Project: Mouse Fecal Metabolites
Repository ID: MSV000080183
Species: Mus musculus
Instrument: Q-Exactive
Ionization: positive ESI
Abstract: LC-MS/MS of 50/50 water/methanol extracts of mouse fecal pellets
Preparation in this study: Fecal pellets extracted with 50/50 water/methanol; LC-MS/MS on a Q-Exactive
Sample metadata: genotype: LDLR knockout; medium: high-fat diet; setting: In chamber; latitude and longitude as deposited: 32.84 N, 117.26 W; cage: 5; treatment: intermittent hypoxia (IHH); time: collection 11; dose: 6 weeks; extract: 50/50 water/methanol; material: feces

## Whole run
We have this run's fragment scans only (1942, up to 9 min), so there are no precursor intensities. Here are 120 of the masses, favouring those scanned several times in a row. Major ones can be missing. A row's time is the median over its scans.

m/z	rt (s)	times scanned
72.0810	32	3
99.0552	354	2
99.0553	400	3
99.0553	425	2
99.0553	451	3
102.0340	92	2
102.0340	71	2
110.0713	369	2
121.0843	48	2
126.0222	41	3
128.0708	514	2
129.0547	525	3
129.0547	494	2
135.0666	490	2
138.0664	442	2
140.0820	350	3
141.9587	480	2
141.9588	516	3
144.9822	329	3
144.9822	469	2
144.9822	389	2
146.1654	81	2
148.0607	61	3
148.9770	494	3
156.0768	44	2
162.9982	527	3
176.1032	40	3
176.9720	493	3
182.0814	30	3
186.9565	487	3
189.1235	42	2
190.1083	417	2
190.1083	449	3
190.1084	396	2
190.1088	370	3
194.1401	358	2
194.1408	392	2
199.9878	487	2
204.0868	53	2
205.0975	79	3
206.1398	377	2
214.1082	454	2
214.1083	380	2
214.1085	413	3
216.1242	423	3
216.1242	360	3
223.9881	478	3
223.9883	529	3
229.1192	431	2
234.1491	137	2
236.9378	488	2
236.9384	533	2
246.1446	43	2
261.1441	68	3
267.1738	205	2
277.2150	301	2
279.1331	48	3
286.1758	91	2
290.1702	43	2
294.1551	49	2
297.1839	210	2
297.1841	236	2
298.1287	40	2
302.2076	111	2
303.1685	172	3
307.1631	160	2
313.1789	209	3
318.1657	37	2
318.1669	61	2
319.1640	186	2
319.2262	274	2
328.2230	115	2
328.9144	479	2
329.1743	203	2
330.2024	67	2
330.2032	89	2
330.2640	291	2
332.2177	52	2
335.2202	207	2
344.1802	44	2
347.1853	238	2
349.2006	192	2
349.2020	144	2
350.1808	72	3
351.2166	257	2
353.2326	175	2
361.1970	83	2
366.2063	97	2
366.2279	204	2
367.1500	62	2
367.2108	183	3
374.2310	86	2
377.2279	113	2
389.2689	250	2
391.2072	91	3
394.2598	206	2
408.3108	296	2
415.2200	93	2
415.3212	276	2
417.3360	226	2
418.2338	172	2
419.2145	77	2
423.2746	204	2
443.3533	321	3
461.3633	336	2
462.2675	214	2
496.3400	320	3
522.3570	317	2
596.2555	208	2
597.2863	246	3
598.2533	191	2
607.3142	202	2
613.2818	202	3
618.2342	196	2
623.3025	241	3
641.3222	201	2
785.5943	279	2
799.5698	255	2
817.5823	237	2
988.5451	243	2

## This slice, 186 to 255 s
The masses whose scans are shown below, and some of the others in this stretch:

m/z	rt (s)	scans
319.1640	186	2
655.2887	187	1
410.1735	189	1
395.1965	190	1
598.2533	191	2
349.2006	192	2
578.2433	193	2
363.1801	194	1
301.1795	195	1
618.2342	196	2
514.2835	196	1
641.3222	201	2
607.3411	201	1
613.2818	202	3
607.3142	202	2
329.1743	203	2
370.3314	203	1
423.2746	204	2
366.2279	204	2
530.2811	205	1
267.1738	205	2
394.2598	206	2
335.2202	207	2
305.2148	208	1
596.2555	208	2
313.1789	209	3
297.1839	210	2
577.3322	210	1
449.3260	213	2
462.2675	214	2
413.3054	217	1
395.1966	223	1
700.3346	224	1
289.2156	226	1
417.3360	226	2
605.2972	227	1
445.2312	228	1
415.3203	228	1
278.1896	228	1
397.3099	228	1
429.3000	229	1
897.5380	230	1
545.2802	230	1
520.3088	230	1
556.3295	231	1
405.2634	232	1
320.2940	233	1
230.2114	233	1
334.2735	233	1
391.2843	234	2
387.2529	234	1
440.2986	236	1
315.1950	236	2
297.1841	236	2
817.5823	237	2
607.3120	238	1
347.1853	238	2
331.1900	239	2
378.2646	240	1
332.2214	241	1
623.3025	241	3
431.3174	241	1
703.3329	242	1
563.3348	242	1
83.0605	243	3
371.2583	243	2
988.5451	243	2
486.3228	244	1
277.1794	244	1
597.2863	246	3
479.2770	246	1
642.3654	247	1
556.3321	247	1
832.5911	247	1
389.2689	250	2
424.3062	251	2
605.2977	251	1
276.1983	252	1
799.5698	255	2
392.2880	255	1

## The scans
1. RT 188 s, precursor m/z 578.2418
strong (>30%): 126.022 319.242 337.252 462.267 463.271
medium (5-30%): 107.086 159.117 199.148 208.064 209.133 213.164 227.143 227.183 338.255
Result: Tentatively 3-Sulfocholyltaurine, CC(CCC(=O)NCCS(=O)(=O)O)C1CCC2C3C(O)CC4CC(OS(=O)(=O)O)CCC4(C)C3CC(O)C12C or a related isomer (C26H45NO10S2, [M+H-H2O]+). Class: Steroids and steroid derivatives.
Structure candidates, most likely first:
- 3-Sulfocholyltaurine, CC(CCC(=O)NCCS(=O)(=O)O)C1CCC2C3C(O)CC4CC(OS(=O)(=O)O)CCC4(C)C3CC(O)C12C as [M+H-H2O]+ 20%
- CC(CCC(=O)NCCS(=O)(=O)O)C1CCC2C3C(OS(=O)(=O)O)CC4CC(O)CCC4(C)C3CC(O)C12C as [M+H-H2O]+ 7%
- CC(CCC(=O)NCCS(=O)(=O)O)C1CCC2C3C(O)C=C4CC(OS(=O)(=O)O)CCC4(C)C3CCC12C as [M+H]+ 6%
- something else 67%
Fragment ions:
- 107.086: C8H11+
- 126.022: C2H8NO3S+
- 159.117: C12H15+
- 199.148: C15H19+
- 208.064: C7H14NO4S+
- 209.133: C16H17+
- 213.164: C16H21+
- 227.143: C16H19O+
- 227.183: C14H27S+
- 319.242: C24H31+
- 337.252: C24H33O+
- 462.267: C22H40NO9+

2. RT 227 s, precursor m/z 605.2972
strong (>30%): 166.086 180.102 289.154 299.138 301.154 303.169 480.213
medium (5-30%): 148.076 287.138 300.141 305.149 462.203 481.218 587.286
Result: C33H41N4O7+; most likely C33H40N4O7 as [M+H]+. No structure assigned.
Fragment ions:
- 148.076: C9H10NO+
- 166.086: C9H12NO2+
- 180.102: C10H14NO2+
- 287.138: C16H19N2O3+
- 289.154: C16H21N2O3+
- 299.138: C17H19N2O3+
- 301.154: C17H21N2O3+
- 303.169: C17H23N2O3+
- 305.149: C16H21N2O4+
- 462.203: C26H28N3O5+
- 480.213: C26H30N3O6+
- 587.286: C33H39N4O6+

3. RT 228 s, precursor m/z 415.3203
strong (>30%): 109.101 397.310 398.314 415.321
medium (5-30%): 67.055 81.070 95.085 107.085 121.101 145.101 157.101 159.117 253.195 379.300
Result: Composition C27H43O3+; not identified further.
Fragment ions:
- 67.055: C5H7+
- 81.070: C6H9+
- 95.085: C7H11+
- 107.085: C8H11+
- 109.101: C8H13+
- 121.101: C9H13+
- 145.101: C11H13+
- 157.101: C12H13+
- 159.117: C12H15+
- 253.195: C19H25+
- 379.300: C27H39O+
- 397.310: C27H41O2+
- 415.321: precursor

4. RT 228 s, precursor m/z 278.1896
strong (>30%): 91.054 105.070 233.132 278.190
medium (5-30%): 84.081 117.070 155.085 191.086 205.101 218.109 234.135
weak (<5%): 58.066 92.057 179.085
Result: [M+H]+ of Amitriptyline (C20H23N); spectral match. CN(C)CCC=C1c2ccccc2CCc2ccccc21.
Fragment ions:
- 58.066: C3H8N+ dimethyliminium
- 84.081: C5H10N+
- 91.054: C7H7+ benzyl/tropylium
- 105.070: C8H9+
- 117.070: C9H9+
- 155.085: C12H11+
- 179.085: C14H11+
- 191.086: C15H11+
- 205.101: C16H13+ (*C=C1c2ccccc2CCc2ccccc21)
- 218.109: C17H14+•
- 233.132: C18H17+
- 278.190: precursor

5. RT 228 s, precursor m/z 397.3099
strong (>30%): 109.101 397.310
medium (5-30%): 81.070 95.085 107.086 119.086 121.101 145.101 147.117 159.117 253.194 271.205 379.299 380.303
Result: Composition C27H41O2+; not identified further.
Fragment ions:
- 81.070: C6H9+
- 95.085: C7H11+
- 107.086: C8H11+
- 109.101: C8H13+
- 119.086: C9H11+
- 121.101: C9H13+
- 145.101: C11H13+
- 147.117: C11H15+
- 159.117: C12H15+
- 253.194: C19H25+
- 271.205: C19H27O+
- 379.299: C27H39O+
- 397.310: precursor

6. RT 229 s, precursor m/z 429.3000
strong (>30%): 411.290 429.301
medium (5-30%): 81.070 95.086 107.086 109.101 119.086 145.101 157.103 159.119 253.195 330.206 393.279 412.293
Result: Composition C27H41O4+; not identified further. Class: Steroids and steroid derivatives.
Fragment ions:
- 81.070: C6H9+
- 95.086: C7H11+
- 107.086: C8H11+
- 109.101: C8H13+
- 119.086: C9H11+
- 145.101: C11H13+
- 253.195: C19H25+
- 393.279: C27H37O2+
- 411.290: C27H39O3+
- 429.301: precursor

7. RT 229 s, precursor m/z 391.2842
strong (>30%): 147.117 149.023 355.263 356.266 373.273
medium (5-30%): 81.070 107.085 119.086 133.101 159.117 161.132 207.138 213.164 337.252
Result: Composition C24H39O4+; not identified further.
Fragment ions:
- 81.070: C6H9+
- 107.085: C8H11+
- 119.086: C9H11+
- 133.101: C10H13+
- 147.117: C11H15+
- 149.023: C8H5O3+
- 159.117: C12H15+
- 161.132: C12H17+
- 207.138: C13H19O2+
- 213.164: C16H21+
- 337.252: C24H33O+
- 355.263: C24H35O2+
- 373.273: C24H37O3+

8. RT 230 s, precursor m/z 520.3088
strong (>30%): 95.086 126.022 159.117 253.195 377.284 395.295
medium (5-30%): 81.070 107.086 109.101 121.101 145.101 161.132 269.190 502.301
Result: Level 4: C29H46NO5S+.
Fragment ions:
- 81.070: C6H9+
- 95.086: C7H11+
- 107.086: C8H11+
- 109.101: C8H13+
- 121.101: C9H13+
- 126.022: C2H8NO3S+
- 145.101: C11H13+
- 159.117: C12H15+
- 161.132: C12H17+
- 253.195: C19H25+
- 269.190: C19H25O+
- 377.284: C27H37O+
- 395.295: C27H39O2+
- 502.301: C29H44NO4S+

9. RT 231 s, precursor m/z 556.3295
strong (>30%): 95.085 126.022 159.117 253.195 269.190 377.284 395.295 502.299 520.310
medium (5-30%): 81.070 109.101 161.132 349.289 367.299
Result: C29H50NO7S+; most likely C29H49NO7S as [M+H]+. No structure assigned.
Fragment ions:
- 81.070: C6H9+
- 95.085: C7H11+
- 109.101: C8H13+
- 126.022: C2H8NO3S+
- 159.117: C12H15+
- 161.132: C12H17+
- 253.195: C19H25+
- 269.190: C19H25O+
- 349.289: C26H37+
- 367.299: C26H39O+
- 377.284: C27H37O+
- 395.295: C27H39O2+
- 502.299: C29H44NO4S+
- 520.310: C29H46NO5S+

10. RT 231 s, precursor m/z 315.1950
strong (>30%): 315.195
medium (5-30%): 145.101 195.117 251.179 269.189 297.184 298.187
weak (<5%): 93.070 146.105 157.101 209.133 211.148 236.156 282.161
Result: Composition C20H27O3+; not identified further. Class: Prenol lipids.
Fragment ions:
- 93.070: C7H9+
- 145.101: C11H13+
- 157.101: C12H13+
- 195.117: C15H15+
- 209.133: C16H17+
- 211.148: C16H19+
- 236.156: C18H20+•
- 251.179: C19H23+
- 269.189: C19H25O+
- 282.161: C19H22O2+•
- 297.184: C20H25O2+
- 315.195: precursor

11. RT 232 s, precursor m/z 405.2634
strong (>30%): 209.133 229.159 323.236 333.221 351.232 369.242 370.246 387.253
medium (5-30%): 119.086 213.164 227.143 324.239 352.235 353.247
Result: C24H37O5+; most likely C24H36O5 as [M+H]+. No structure assigned.
Structure candidates for C24H36O5 [M+H]+, most likely first:
- 7beta-hydroxy-3,12-dioxo-5beta-cholan-24-oate, CC(CCC(=O)O)C1CCC2C3C(O)CC4CC(=O)CCC4(C)C3CC(=O)C12C 10%
- something else 90%
Fragment ions:
- 119.086: C9H11+
- 209.133: C16H17+
- 213.164: C16H21+
- 227.143: C16H19O+
- 229.159: C16H21O+
- 323.236: C23H31O+
- 333.221: C24H29O+
- 351.232: C24H31O2+
- 369.242: C24H33O3+
- 387.253: C24H35O4+

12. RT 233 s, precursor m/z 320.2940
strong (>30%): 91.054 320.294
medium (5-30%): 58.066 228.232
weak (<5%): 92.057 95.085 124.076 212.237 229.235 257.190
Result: C21H38NO+; most likely C21H38NO as [M]+. No structure assigned.
Structure candidates for C21H38NO [M]+, most likely first:
- benzyl-(12-hydroxydodecyl)-dimethylazanium, C[N+](C)(CCCCCCCCCCCCO)Cc1ccccc1 49%
- benzyl-(11-hydroxydodecyl)-dimethylazanium, CC(O)CCCCCCCCCC[N+](C)(C)Cc1ccccc1 8%
- benzyl-(2-hydroxydodecyl)-dimethylazanium, CCCCCCCCCCC(O)C[N+](C)(C)Cc1ccccc1 5%
- something else 38%
Fragment ions:
- 58.066: C3H8N+
- 91.054: C7H7+
- 124.076: C7H10NO+
- 228.232: C14H30NO+
- 320.294: precursor

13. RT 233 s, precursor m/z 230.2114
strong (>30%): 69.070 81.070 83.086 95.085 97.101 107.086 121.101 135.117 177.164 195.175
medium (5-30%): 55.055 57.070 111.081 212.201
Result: Composition C13H28NO2+; not identified further. Class: Fatty Acyls.
Fragment ions:
- 55.055: C4H7+
- 57.070: C4H9+
- 69.070: C5H9+
- 81.070: C6H9+
- 83.086: C6H11+
- 95.085: C7H11+
- 97.101: C7H13+
- 107.086: C8H11+
- 111.081: C7H11O+
- 121.101: C9H13+
- 135.117: C10H15+
- 177.164: C13H21+
- 195.175: C13H23O+
- 212.201: C13H26NO+

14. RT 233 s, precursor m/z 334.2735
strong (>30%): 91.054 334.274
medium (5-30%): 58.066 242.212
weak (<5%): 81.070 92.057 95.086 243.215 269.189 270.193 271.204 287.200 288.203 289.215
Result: C21H36NO2+; most likely C21H36NO2 as [M]+. No structure assigned.
Structure candidates for C21H36NO2 [M]+, most likely first:
- C[N+](C)(CCCCCCCCCCCC(=O)O)Cc1ccccc1 (in silico) 22%
- something else 78%
Fragment ions:
- 58.066: C3H8N+
- 81.070: C6H9+
- 91.054: C7H7+
- 95.086: C7H11+
- 242.212: C14H28NO2+
- 271.204: C19H27O+
- 289.215: C19H29O2+
- 334.274: precursor

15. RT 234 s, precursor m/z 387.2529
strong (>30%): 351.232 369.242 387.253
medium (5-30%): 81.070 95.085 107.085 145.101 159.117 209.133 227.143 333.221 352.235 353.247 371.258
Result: Comes out with scan 11, and together they fit one molecule, C24H36O5, as [M+H]+ there and [M+H-H2O]+ here. That would make the ion C24H35O4+.
Fragment ions:
- 81.070: C6H9+
- 95.085: C7H11+
- 107.085: C8H11+
- 145.101: C11H13+
- 159.117: C12H15+
- 209.133: C16H17+
- 227.143: C16H19O+
- 333.221: C24H29O+
- 351.232: C24H31O2+
- 369.242: C24H33O3+
- 387.253: precursor

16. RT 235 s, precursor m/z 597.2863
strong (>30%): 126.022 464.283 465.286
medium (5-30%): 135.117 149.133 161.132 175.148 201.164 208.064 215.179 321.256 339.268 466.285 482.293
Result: Taurochenodeoxycholic acid 3-sulfate, CC(CCC(=O)NCCS(=O)(=O)O)C1CCC2C3C(O)CC4CC(OS(=O)(=O)O)CCC4(C)C3CCC12C or a close isomer (C26H45NO9S2, [M+NH4]+).
Structure candidates for C26H45NO9S2 [M+NH4]+, most likely first:
- Taurochenodeoxycholic acid 3-sulfate, CC(CCC(=O)NCCS(=O)(=O)O)C1CCC2C3C(O)CC4CC(OS(=O)(=O)O)CCC4(C)C3CCC12C 38%
- Taurochenodeoxycholic acid 7-sulfate, CC(CCC(=O)NCCS(=O)(=O)O)C1CCC2C3C(OS(=O)(=O)O)CC4CC(O)CCC4(C)C3CCC12C 12%
- taurodeoxycholic acid 3-sulfate, CC(CCC(=O)NCCS(=O)(=O)O)C1CCC2C3CCC4CC(OS(=O)(=O)O)CCC4(C)C3CC(O)C12C 9%
- something else 41%
Fragment ions:
- 126.022: C2H8NO3S+
- 135.117: C10H15+
- 149.133: C11H17+
- 161.132: C12H17+
- 175.148: C13H19+
- 201.164: C15H21+
- 208.064: C7H14NO4S+
- 215.179: C16H23+
- 339.268: C24H35O+
- 464.283: C22H42NO9+
- 466.285: C22H44NO7S+

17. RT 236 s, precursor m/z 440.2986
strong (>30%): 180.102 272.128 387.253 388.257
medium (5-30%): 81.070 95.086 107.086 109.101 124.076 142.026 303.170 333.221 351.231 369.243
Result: Composition C24H42NO6+; not identified further.
Fragment ions:
- 81.070: C6H9+
- 95.086: C7H11+
- 107.086: C8H11+
- 109.101: C8H13+
- 142.026: C6H6O4+•
- 180.102: C10H14NO2+
- 351.231: C24H31O2+
- 369.243: C24H33O3+
- 387.253: C24H35O4+

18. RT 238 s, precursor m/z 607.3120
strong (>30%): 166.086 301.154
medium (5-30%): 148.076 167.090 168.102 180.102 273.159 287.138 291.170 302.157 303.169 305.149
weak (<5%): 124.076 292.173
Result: Composition C33H43N4O7+; not identified further.
Fragment ions:
- 148.076: C9H10NO+
- 166.086: C9H12NO2+
- 168.102: C9H14NO2+
- 180.102: C10H14NO2+
- 273.159: C16H21N2O2+
- 287.138: C16H19N2O3+
- 291.170: C16H23N2O3+
- 301.154: C17H21N2O3+
- 303.169: C17H23N2O3+
- 305.149: C16H21N2O4+

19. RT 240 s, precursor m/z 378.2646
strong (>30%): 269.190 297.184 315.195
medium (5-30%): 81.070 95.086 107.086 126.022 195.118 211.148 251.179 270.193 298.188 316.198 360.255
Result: Composition C22H36NO4+; not identified further.
Fragment ions:
- 81.070: C6H9+
- 95.086: C7H11+
- 107.086: C8H11+
- 195.118: C15H15+
- 251.179: C19H23+
- 269.190: C19H25O+
- 297.184: C20H25O2+
- 315.195: C20H27O3+
- 360.255: C22H34NO3+

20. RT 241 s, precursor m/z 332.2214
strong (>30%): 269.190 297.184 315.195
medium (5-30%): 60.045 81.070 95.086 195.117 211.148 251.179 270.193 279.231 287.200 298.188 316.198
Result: C20H30NO3+; most likely C20H26O3 as [M+NH4]+. No structure assigned.
Fragment ions:
- 81.070: C6H9+
- 95.086: C7H11+
- 211.148: C16H19+
- 251.179: C19H23+
- 269.190: C19H25O+
- 287.200: C19H27O2+
- 297.184: C20H25O2+
- 315.195: C20H27O3+

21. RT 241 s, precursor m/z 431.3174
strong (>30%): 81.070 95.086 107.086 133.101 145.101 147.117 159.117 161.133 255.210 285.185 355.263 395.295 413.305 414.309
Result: Composition C27H43O4+; not identified further. Class: Steroids and steroid derivatives.
Fragment ions:
- 81.070: C6H9+
- 95.086: C7H11+
- 107.086: C8H11+
- 133.101: C10H13+
- 145.101: C11H13+
- 147.117: C11H15+
- 159.117: C12H15+
- 161.133: C12H17+
- 255.210: C19H27+
- 285.185: C19H25O2+
- 355.263: C24H35O2+
- 395.295: C27H39O2+
- 413.305: C27H41O3+

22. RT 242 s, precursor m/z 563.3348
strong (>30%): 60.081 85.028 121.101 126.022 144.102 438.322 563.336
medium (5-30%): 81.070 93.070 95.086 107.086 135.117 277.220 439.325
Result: C27H51N2O8S+; most likely C27H50N2O8S as [M+H]+. No structure assigned.
Structure candidates for C27H50N2O8S [M+H]+, most likely first:
- C[N+](C)(C)CC(CC(=O)[O-])OC(=O)CCCCCCCC=CCCCCCCCC(=O)NCCS(=O)(=O)O (in silico) 19%
- something else 81%
Fragment ions:
- 60.081: C3H10N+
- 81.070: C6H9+
- 85.028: C4H5O2+
- 93.070: C7H9+
- 95.086: C7H11+
- 107.086: C8H11+
- 121.101: C9H13+
- 126.022: C2H8NO3S+
- 135.117: C10H15+
- 144.102: C7H14NO2+
- 277.220: C15H33O2S+
- 438.322: C25H44NO5+
- 563.336: precursor

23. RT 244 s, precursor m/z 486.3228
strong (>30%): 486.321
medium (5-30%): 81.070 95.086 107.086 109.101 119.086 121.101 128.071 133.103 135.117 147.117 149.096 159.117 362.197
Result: Ion formula probably C29H44NO5+.
Fragment ions:
- 81.070: C6H9+
- 95.086: C7H11+
- 107.086: C8H11+
- 109.101: C8H13+
- 119.086: C9H11+
- 121.101: C9H13+
- 128.071: C6H10NO2+
- 135.117: C10H15+
- 147.117: C11H15+
- 149.096: C10H13O+
- 159.117: C12H15+
- 362.197: C20H28NO5+
- 486.321: precursor

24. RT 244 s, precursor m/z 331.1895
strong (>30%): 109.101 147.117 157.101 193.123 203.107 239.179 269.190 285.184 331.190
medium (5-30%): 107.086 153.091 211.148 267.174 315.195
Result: C20H27O4+; most likely C20H26O4 as [M+H]+. No structure assigned.
Structure candidates for C20H26O4 [M+H]+, most likely first:
- CC(C(=O)O)c1ccc2c(c1)CCC1C(C)(C(=O)O)CCCC21C 24%
- 15-Hydroxy-7-oxodehydroabietic acid, CC(C)(O)c1ccc2c(c1)C(=O)CC1C(C)(C(=O)O)CCCC21C 5%
- something else 71%
Fragment ions:
- 107.086: C8H11+
- 109.101: C8H13+
- 147.117: C11H15+
- 153.091: C9H13O2+
- 157.101: C12H13+
- 193.123: C12H17O2+
- 203.107: C13H15O2+
- 211.148: C16H19+
- 239.179: C18H23+
- 267.174: C19H23O+
- 269.190: C19H25O+
- 285.184: C19H25O2+
- 331.190: precursor

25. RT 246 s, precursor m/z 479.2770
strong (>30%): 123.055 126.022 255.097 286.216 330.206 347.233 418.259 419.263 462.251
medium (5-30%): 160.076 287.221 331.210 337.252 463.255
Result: Composition C25H39N2O7+; not identified further.
Fragment ions:
- 123.055: C6H7N2O+
- 160.076: C10H10NO+
- 255.097: C11H15N2O5+
- 286.216: C19H28NO+
- 330.206: C20H28NO3+
- 337.252: C24H33O+
- 347.233: C20H31N2O3+
- 418.259: C24H36NO5+
- 462.251: C25H36NO7+

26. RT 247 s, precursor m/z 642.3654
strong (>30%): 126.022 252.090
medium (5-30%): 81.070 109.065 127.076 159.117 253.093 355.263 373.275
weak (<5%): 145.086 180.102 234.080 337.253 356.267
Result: Ion formula probably C33H56NO9S+.
Fragment ions:
- 81.070: C6H9+
- 109.065: C7H9O+
- 126.022: C2H8NO3S+
- 127.076: C7H11O2+
- 145.086: C7H13O3+
- 159.117: C12H15+
- 234.080: C9H16NO4S+
- 252.090: C9H18NO5S+
- 355.263: C24H35O2+
- 373.275: C24H37O3+

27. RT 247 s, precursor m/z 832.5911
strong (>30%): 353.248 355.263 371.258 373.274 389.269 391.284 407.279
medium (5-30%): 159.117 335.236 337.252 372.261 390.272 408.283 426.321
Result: Low-mass fragments fit 159.117 C12H15+. Formula: undetermined. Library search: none.

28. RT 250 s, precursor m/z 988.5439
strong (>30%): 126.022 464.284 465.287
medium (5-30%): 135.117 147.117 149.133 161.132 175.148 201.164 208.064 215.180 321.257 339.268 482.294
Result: Low-mass fragments fit 161.132 C12H17+, 149.133 C11H17+, 147.117 C11H15+, 135.117 C10H15+. Formula: undetermined. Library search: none.

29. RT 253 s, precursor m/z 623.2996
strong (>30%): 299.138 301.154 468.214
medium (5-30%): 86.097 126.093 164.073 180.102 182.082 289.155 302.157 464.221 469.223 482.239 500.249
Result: Low-mass fragments fit 86.097 C5H12N+. Formula: undetermined. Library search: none.

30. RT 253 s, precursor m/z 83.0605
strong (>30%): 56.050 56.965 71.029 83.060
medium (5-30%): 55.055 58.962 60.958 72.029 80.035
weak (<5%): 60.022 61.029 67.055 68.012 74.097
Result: Composition C4H7N2+; not identified further. A better scan would help confirm this.

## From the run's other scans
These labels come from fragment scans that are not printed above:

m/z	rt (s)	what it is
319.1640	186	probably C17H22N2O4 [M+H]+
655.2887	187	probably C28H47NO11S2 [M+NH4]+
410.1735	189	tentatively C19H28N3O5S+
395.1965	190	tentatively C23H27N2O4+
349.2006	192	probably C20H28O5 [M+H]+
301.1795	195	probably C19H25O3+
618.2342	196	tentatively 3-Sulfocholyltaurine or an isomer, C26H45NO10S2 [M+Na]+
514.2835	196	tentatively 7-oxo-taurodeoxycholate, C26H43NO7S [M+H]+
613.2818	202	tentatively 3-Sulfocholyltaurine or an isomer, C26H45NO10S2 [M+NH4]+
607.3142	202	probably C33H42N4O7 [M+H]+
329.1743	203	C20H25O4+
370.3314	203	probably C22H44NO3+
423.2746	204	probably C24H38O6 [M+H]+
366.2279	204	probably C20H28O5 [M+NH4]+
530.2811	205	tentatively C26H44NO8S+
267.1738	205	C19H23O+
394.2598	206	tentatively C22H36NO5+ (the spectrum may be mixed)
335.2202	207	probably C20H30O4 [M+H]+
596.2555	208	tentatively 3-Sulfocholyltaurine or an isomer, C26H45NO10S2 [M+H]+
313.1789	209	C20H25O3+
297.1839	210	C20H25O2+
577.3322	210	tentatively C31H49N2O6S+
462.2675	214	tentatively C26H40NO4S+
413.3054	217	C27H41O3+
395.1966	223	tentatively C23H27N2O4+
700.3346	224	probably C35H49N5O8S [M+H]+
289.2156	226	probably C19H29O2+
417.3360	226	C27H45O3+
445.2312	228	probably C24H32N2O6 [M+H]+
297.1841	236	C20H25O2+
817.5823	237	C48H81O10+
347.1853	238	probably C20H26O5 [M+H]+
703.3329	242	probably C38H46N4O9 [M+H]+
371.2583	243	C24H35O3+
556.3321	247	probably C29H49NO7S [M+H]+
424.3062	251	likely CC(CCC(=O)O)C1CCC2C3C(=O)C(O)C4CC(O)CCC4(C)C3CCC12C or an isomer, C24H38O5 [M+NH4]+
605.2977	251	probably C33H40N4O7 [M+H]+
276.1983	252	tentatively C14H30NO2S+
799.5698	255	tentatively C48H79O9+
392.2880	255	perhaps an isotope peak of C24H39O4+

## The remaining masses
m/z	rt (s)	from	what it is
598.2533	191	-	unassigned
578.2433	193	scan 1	tentatively 3-Sulfocholyltaurine or an isomer, C26H45NO10S2 [M+H-H2O]+
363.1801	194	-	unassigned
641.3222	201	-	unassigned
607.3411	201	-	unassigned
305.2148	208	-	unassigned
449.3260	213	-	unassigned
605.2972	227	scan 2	probably C33H40N4O7 [M+H]+
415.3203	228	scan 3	C27H43O3+
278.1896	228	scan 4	putatively Amitriptyline, C20H23N [M+H]+
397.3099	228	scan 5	C27H41O2+
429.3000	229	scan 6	C27H41O4+
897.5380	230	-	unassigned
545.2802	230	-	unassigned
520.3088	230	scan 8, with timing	probably [M+H-2H2O]+ of the molecule that gives 556.3295 (C29H49NO7S)
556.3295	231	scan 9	probably C29H49NO7S [M+H]+
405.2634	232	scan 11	probably C24H36O5 [M+H]+
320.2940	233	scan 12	probably C21H38NO [M]+
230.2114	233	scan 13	C13H28NO2+
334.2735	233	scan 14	probably C21H36NO2 [M]+
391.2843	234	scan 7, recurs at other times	C24H39O4+ (perhaps background, or a peak's tail)
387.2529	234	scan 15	C24H35O4+
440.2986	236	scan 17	C24H42NO6+
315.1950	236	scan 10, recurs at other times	C20H27O3+ (perhaps background, or a peak's tail)
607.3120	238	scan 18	C33H43N4O7+
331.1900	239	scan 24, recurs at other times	probably C20H26O4 [M+H]+ (perhaps background, or a peak's tail)
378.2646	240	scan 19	C22H36NO4+
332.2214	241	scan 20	probably C20H26O3 [M+NH4]+
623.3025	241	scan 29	unassigned
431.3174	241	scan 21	C27H43O4+
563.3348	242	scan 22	probably C27H50N2O8S [M+H]+
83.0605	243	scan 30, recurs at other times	probably C4H7N2+ (perhaps background, or a peak's tail)
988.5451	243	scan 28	unassigned
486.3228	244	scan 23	tentatively C29H44NO5+
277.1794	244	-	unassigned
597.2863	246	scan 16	Taurochenodeoxycholic acid 3-sulfate or an isomer, C26H45NO9S2 [M+NH4]+
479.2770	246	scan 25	C25H39N2O7+
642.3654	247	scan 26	tentatively C33H56NO9S+
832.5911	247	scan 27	unassigned
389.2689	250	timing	probably [M+H-H2O]+ of the molecule that gives 424.3062 (C24H38O5)

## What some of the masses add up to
- At 231 s, 2 masses probably come from one molecule, C29H49NO7S: 556.3295 [M+H]+ and 520.3088 [M+H-2H2O]+.
- At 251 s, 2 masses probably come from one molecule, likely CC(CCC(=O)O)C1CCC2C3C(=O)C(O)C4CC(O)CCC4(C)C3CCC12C or an isomer (C24H38O5): 424.3062 [M+NH4]+ and 389.2689 [M+H-H2O]+.